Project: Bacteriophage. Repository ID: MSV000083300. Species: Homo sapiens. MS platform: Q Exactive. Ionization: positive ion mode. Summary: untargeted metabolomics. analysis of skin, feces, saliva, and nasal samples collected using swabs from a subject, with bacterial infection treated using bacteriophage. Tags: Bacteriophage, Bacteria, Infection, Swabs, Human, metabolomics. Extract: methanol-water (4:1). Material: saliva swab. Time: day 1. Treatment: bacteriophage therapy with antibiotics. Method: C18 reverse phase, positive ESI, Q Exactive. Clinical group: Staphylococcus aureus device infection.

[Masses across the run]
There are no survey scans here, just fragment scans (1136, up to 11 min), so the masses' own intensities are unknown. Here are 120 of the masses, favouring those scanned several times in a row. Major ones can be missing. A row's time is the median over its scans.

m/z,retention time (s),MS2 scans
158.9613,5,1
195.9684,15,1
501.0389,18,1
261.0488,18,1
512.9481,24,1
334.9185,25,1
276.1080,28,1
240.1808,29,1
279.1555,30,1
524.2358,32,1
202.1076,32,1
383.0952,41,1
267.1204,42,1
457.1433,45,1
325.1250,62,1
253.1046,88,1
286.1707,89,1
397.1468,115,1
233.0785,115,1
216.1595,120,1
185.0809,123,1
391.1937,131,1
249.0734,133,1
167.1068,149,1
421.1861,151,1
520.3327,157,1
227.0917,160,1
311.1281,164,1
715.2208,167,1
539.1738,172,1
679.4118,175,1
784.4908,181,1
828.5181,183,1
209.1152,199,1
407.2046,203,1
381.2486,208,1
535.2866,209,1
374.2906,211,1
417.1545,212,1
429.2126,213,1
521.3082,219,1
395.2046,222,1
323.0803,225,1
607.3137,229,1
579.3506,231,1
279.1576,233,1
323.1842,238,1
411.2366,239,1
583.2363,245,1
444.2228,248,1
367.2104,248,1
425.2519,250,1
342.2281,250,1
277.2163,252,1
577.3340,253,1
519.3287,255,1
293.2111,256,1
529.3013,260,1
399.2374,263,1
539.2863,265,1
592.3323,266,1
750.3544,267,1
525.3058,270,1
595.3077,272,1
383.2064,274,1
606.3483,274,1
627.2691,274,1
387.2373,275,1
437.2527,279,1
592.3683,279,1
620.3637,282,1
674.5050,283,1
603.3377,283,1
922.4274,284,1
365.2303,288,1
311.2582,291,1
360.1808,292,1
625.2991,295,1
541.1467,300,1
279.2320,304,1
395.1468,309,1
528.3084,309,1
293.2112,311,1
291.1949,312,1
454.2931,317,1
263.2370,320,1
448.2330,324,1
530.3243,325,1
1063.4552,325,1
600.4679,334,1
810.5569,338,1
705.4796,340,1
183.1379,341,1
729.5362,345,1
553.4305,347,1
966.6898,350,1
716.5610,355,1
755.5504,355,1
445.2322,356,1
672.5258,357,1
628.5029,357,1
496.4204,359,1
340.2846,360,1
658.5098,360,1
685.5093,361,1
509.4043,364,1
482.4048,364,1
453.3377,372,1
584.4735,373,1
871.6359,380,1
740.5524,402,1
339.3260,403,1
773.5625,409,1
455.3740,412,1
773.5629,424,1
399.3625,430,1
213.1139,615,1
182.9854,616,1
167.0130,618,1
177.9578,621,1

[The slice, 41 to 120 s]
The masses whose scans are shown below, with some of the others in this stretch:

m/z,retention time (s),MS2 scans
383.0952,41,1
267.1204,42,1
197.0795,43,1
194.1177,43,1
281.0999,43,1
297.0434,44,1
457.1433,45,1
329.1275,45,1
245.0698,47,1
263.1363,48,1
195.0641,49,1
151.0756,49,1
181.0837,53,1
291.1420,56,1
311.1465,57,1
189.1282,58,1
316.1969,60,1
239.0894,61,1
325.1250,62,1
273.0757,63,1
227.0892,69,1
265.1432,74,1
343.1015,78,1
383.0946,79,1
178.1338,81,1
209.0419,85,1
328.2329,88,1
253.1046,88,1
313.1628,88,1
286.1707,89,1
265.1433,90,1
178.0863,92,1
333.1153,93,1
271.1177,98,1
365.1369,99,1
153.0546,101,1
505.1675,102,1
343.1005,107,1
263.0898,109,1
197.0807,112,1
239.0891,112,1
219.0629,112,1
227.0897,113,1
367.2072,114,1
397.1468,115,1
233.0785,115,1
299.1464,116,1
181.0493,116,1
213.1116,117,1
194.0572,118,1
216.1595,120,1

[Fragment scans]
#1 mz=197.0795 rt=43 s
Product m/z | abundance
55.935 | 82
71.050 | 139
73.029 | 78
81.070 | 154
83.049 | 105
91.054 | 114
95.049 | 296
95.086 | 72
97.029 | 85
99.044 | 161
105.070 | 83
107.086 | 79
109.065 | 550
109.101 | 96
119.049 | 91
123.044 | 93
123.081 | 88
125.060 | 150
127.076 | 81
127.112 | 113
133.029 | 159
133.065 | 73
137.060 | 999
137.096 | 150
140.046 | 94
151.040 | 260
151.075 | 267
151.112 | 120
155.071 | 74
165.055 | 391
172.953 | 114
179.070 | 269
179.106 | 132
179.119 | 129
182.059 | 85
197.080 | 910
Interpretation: Fragments with one fitting formula: 137.096 C9H13O+, 137.060 C8H9O2+, 127.076 C7H11O2+, 125.060 C7H9O2+, 123.081 C8H11O+, 123.044 C7H7O2+, 109.101 C8H13+, 109.065 C7H9O+, 107.086 C8H11+, 105.070 C8H9+, 99.044 C5H7O2+, 97.029 C5H5O2+, 95.086 C7H11+, 95.049 C6H7O+, 91.054 C7H7+, 83.049 C5H7O+, 81.070 C6H9+, 73.029 C3H5O2+, 71.050 C4H7O+. No confident formula. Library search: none.

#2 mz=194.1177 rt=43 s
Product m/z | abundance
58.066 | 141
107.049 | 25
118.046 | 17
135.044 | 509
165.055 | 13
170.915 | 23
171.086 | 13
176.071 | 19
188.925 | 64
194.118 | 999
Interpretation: Tentatively (4-carboxyphenyl)methyl-trimethylazanium, C[N+](C)(C)Cc1ccc(C(=O)O)cc1 or a related isomer (C11H16NO2, [M]+).
Candidates for C11H16NO2 [M]+, with the chance of each: 50% (4-carboxyphenyl)methyl-trimethylazanium, C[N+](C)(C)Cc1ccc(C(=O)O)cc1; 6% (3-carboxyphenyl)methyl-trimethylazanium, C[N+](C)(C)Cc1cccc(C(=O)O)c1; 44% other
Assigned peaks: 194.118 precursor; 135.044 C8H7O2+ loss of C3H9N; 107.049 C7H7O+ loss of C4H9NO; 58.066 C3H8N+

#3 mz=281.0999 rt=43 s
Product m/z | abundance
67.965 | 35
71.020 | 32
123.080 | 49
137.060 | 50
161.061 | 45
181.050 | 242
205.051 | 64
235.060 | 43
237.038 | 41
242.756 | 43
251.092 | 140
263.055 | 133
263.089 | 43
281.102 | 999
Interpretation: Losses from the precursor: H2O to 263.089. Fragments with one fitting formula: 137.060 C8H9O2+. No confident formula. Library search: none.

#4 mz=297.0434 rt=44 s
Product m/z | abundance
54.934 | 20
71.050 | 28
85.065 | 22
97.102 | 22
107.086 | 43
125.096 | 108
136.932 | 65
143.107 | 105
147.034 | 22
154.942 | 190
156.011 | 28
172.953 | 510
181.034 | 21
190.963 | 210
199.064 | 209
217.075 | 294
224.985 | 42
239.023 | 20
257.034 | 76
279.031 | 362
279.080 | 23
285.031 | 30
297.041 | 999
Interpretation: Fragments with one fitting formula: 107.086 C8H11+, 71.050 C4H7O+. No confident formula. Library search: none.

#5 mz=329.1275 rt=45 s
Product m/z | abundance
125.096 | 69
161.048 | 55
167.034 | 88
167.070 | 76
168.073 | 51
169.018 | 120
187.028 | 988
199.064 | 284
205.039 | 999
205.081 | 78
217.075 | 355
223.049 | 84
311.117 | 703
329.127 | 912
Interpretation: Losses from the precursor: H2O to 311.117. Fragments with one fitting formula: 125.096 C8H13O+. No confident formula. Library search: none.

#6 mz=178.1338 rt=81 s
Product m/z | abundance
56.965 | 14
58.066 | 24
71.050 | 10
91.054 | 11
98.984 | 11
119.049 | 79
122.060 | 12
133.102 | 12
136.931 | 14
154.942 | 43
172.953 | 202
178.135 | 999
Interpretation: Best ion formula, uncertain: C10H16N3+. The call may need more than this one scan.

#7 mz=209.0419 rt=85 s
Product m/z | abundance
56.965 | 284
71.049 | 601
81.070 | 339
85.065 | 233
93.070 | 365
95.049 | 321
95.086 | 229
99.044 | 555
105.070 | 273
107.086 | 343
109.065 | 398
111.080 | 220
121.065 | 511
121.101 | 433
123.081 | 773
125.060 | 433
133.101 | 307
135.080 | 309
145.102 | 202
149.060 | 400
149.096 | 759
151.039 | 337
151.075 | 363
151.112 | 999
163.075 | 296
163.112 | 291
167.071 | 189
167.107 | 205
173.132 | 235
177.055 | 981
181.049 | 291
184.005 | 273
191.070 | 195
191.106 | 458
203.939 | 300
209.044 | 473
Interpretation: Fragments with one fitting formula: 125.060 C7H9O2+, 109.065 C7H9O+, 99.044 C5H7O2+, 95.049 C6H7O+, 85.065 C5H9O+, 81.070 C6H9+, 71.049 C4H7O+. No confident formula. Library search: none.

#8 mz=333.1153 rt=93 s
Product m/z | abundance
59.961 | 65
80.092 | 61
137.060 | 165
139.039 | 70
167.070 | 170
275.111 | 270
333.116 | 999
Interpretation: Tentative formulas, best first: C18H21O4S+, score 0.66; C12H22NaO9+, score 0.10. Top candidate: [M+H]+ of C18H20O4S. Assuming C18H21O4S+: assigned product ions: 275.111 C16H19O2S+, 167.070 C9H11O3+, 139.039 C7H7O3+, 137.060 C8H9O2+. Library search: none.

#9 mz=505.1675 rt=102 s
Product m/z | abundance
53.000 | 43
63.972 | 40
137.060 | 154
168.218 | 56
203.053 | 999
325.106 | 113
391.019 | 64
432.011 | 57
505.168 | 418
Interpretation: Tentatively Hovetrichoside A, COc1cc(C(CO)C(OC2OC(CO)C(O)C(O)C2O)c2ccc(O)c(OC)c2)ccc1O or a related isomer (C23H30O11, [M+Na]+). Likely class: Stilbenes.
Assigned peaks: 505.168 precursor; 203.053 C6H12NaO6+; 137.060 C8H9O2+; 53.000 CH2NaO+

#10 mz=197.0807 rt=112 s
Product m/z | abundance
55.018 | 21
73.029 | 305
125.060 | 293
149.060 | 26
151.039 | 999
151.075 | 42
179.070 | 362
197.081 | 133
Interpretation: [M+H]+ of C10H12O4; best candidate, uncertain: beta-Hydroxypropiovanillone, COc1cc(C(=O)CCO)ccc1O. Likely class: Organooxygen compounds.
Candidates for C10H12O4 [M+H]+, with the chance of each: 58% beta-Hydroxypropiovanillone, COc1cc(C(=O)CCO)ccc1O; 3% 3-hydroxy-1-(3-hydroxy-4-methoxyphenyl)propan-1-one, COc1ccc(C(=O)CCO)cc1O; 39% other
Assigned peaks: 197.081 precursor; 179.070 C10H11O3+ loss of H2O; 151.075 C9H11O2+ loss of CH2O2; 151.039 C8H7O3+ loss of C2H6O; 125.060 C7H9O2+ loss of C3H4O2; 73.029 C3H5O2+

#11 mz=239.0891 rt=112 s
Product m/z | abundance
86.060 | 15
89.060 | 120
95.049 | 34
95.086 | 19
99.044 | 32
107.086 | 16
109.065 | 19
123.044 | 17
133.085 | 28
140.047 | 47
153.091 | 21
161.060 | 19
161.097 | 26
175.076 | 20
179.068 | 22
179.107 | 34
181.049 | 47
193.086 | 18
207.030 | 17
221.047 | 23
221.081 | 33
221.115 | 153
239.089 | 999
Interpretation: Ion C10H16NaO5+, likely [M+Na]+ of C10H16O5; structure open. A better scan would help confirm this.
Assigned peaks: 239.089 precursor; 179.068 C8H12NaO3+ loss of C2H4O2; 161.060 C10H9O2+; 153.091 C9H13O2+ loss of CH3NaO3; 140.047 C7H8O3+•; 133.085 C6H13O3+; 123.044 C7H7O2+; 109.065 C7H9O+; 107.086 C8H11+; 99.044 C5H7O2+; 95.086 C7H11+; 95.049 C6H7O+; 89.060 C4H9O2+

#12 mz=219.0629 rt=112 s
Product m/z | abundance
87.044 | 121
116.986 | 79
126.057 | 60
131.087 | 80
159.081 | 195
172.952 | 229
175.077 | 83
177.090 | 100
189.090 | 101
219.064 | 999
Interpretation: Elutes with scan 10, and the two masses fit one molecule, C10H12O4, as [M+H]+ there and [M+Na]+ here. The ion is then C10H12NaO4+.

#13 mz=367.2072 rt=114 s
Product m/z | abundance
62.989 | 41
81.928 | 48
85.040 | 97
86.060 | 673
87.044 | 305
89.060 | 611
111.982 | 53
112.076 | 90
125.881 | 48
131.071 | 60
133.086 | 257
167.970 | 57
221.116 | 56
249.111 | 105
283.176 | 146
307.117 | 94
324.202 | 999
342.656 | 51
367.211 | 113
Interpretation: Losses from the precursor: HNCO to 324.202. Fragments with one fitting formula: 133.086 C6H13O3+, 131.071 C6H11O3+, 112.076 C6H10NO+, 89.060 C4H9O2+, 87.044 C4H7O2+, 86.060 C4H8NO+, 85.040 C3H5N2O+. Tentative formulas, best first: C15H31N2O8+, score 0.31. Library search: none.

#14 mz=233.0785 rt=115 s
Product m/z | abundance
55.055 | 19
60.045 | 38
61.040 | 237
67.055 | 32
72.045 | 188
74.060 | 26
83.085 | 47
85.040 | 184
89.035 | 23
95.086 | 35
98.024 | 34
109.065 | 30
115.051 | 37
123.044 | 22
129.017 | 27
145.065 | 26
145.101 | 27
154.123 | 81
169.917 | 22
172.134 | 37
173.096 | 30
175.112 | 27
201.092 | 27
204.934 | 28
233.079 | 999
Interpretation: Best ion formula, uncertain: C11H14NaO4+. The call may need more than this one scan.

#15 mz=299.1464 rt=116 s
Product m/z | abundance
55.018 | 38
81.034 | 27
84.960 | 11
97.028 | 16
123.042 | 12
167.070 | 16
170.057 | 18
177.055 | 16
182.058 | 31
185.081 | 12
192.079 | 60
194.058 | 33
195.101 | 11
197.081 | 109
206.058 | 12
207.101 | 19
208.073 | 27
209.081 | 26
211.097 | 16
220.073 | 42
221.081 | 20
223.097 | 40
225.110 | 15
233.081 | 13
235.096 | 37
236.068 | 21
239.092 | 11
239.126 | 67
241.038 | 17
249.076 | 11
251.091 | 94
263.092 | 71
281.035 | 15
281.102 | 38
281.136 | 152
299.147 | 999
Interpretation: Best ion formula, uncertain: C13H24NaO6+. A better scan would help confirm this.

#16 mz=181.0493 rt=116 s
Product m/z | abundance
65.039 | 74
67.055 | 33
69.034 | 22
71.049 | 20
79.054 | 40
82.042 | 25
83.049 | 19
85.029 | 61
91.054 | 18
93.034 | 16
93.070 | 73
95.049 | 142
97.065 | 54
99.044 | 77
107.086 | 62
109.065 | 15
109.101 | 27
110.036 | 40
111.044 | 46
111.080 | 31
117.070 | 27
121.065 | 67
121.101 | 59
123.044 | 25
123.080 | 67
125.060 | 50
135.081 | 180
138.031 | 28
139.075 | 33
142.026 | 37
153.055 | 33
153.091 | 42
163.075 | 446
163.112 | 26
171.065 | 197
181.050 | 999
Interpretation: Ion formula C9H9O4+; adduct and structure open.

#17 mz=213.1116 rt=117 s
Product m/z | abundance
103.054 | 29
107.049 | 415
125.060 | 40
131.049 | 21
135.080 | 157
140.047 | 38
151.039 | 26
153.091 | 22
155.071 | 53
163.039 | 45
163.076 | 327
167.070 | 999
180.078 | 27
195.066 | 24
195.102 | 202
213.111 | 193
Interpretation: [M+H]+ of C11H16O4; best candidate, uncertain: 4-(3-hydroxypropyl)-2,6-dimethoxyphenol, COc1cc(CCCO)cc(OC)c1O. Likely class: Phenols.
Candidates for C11H16O4 [M+H]+, with the chance of each: 67% 4-(3-hydroxypropyl)-2,6-dimethoxyphenol, COc1cc(CCCO)cc(OC)c1O; 33% other
Assigned peaks: 213.111 precursor; 195.102 C11H15O3+ loss of H2O; 167.070 C9H11O3+ loss of C2H6O; 163.076 C10H11O2+; 155.071 C8H11O3+ loss of C3H6O; 135.080 C9H11O+ loss of C2H6O3; 107.049 C7H7O+

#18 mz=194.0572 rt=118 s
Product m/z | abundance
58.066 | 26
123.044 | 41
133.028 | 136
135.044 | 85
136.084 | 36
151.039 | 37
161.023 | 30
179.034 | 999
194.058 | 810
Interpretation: Probably not a sample metabolite as such: calcium adduct ion, CaC4H14N2O4+.

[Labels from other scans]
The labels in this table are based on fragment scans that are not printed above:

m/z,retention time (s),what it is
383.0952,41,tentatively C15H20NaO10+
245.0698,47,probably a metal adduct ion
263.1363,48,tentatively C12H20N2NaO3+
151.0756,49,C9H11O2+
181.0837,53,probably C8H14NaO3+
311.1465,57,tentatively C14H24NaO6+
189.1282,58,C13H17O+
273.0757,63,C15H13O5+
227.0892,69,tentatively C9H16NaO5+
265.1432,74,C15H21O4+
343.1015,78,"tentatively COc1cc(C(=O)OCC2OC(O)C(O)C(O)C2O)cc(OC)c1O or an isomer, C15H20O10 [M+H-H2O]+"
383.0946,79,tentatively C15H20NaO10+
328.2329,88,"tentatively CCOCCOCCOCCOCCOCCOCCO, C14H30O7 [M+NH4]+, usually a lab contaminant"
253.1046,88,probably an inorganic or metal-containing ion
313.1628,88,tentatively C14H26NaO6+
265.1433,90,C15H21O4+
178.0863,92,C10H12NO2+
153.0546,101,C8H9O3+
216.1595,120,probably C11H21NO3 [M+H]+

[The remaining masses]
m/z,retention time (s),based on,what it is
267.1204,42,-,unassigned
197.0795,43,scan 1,unassigned
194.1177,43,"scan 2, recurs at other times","tentatively (4-carboxyphenyl)methyl-trimethylazanium or an isomer, C11H16NO2 [M]+, usually a lab contaminant (perhaps background, or a peak's tail)"
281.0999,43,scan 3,unassigned
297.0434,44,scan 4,unassigned
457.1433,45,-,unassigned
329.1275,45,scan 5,unassigned
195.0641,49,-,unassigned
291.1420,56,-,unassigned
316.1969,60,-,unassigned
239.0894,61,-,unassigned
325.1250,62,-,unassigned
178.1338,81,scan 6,tentatively C10H16N3+
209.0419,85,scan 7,unassigned
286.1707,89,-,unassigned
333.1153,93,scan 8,unassigned
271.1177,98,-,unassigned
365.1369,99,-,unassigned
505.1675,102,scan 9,"tentatively Hovetrichoside A or an isomer, C23H30O11 [M+Na]+"
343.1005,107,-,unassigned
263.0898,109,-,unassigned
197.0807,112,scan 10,"tentatively beta-Hydroxypropiovanillone, C10H12O4 [M+H]+"
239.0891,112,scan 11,probably C10H16O5 [M+Na]+
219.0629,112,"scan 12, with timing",probably [M+Na]+ of the molecule that gives 197.0807 (tentatively beta-Hydroxypropiovanillone)
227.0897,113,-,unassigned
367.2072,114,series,"likely an ethoxylated polymer, in a series with steps of C2H4O"
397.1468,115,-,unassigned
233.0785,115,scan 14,tentatively C11H14NaO4+
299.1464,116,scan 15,tentatively C13H24NaO6+
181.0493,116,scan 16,probably C9H9O4+
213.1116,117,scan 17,"tentatively 4-(3-hydroxypropyl)-2,6-dimethoxyphenol, C11H16O4 [M+H]+"
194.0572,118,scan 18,probably a calcium adduct ion

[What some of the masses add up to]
- At 112 s, 2 masses probably come from one molecule, tentatively beta-Hydroxypropiovanillone (C10H12O4): 197.0807 [M+H]+ and 219.0629 [M+Na]+.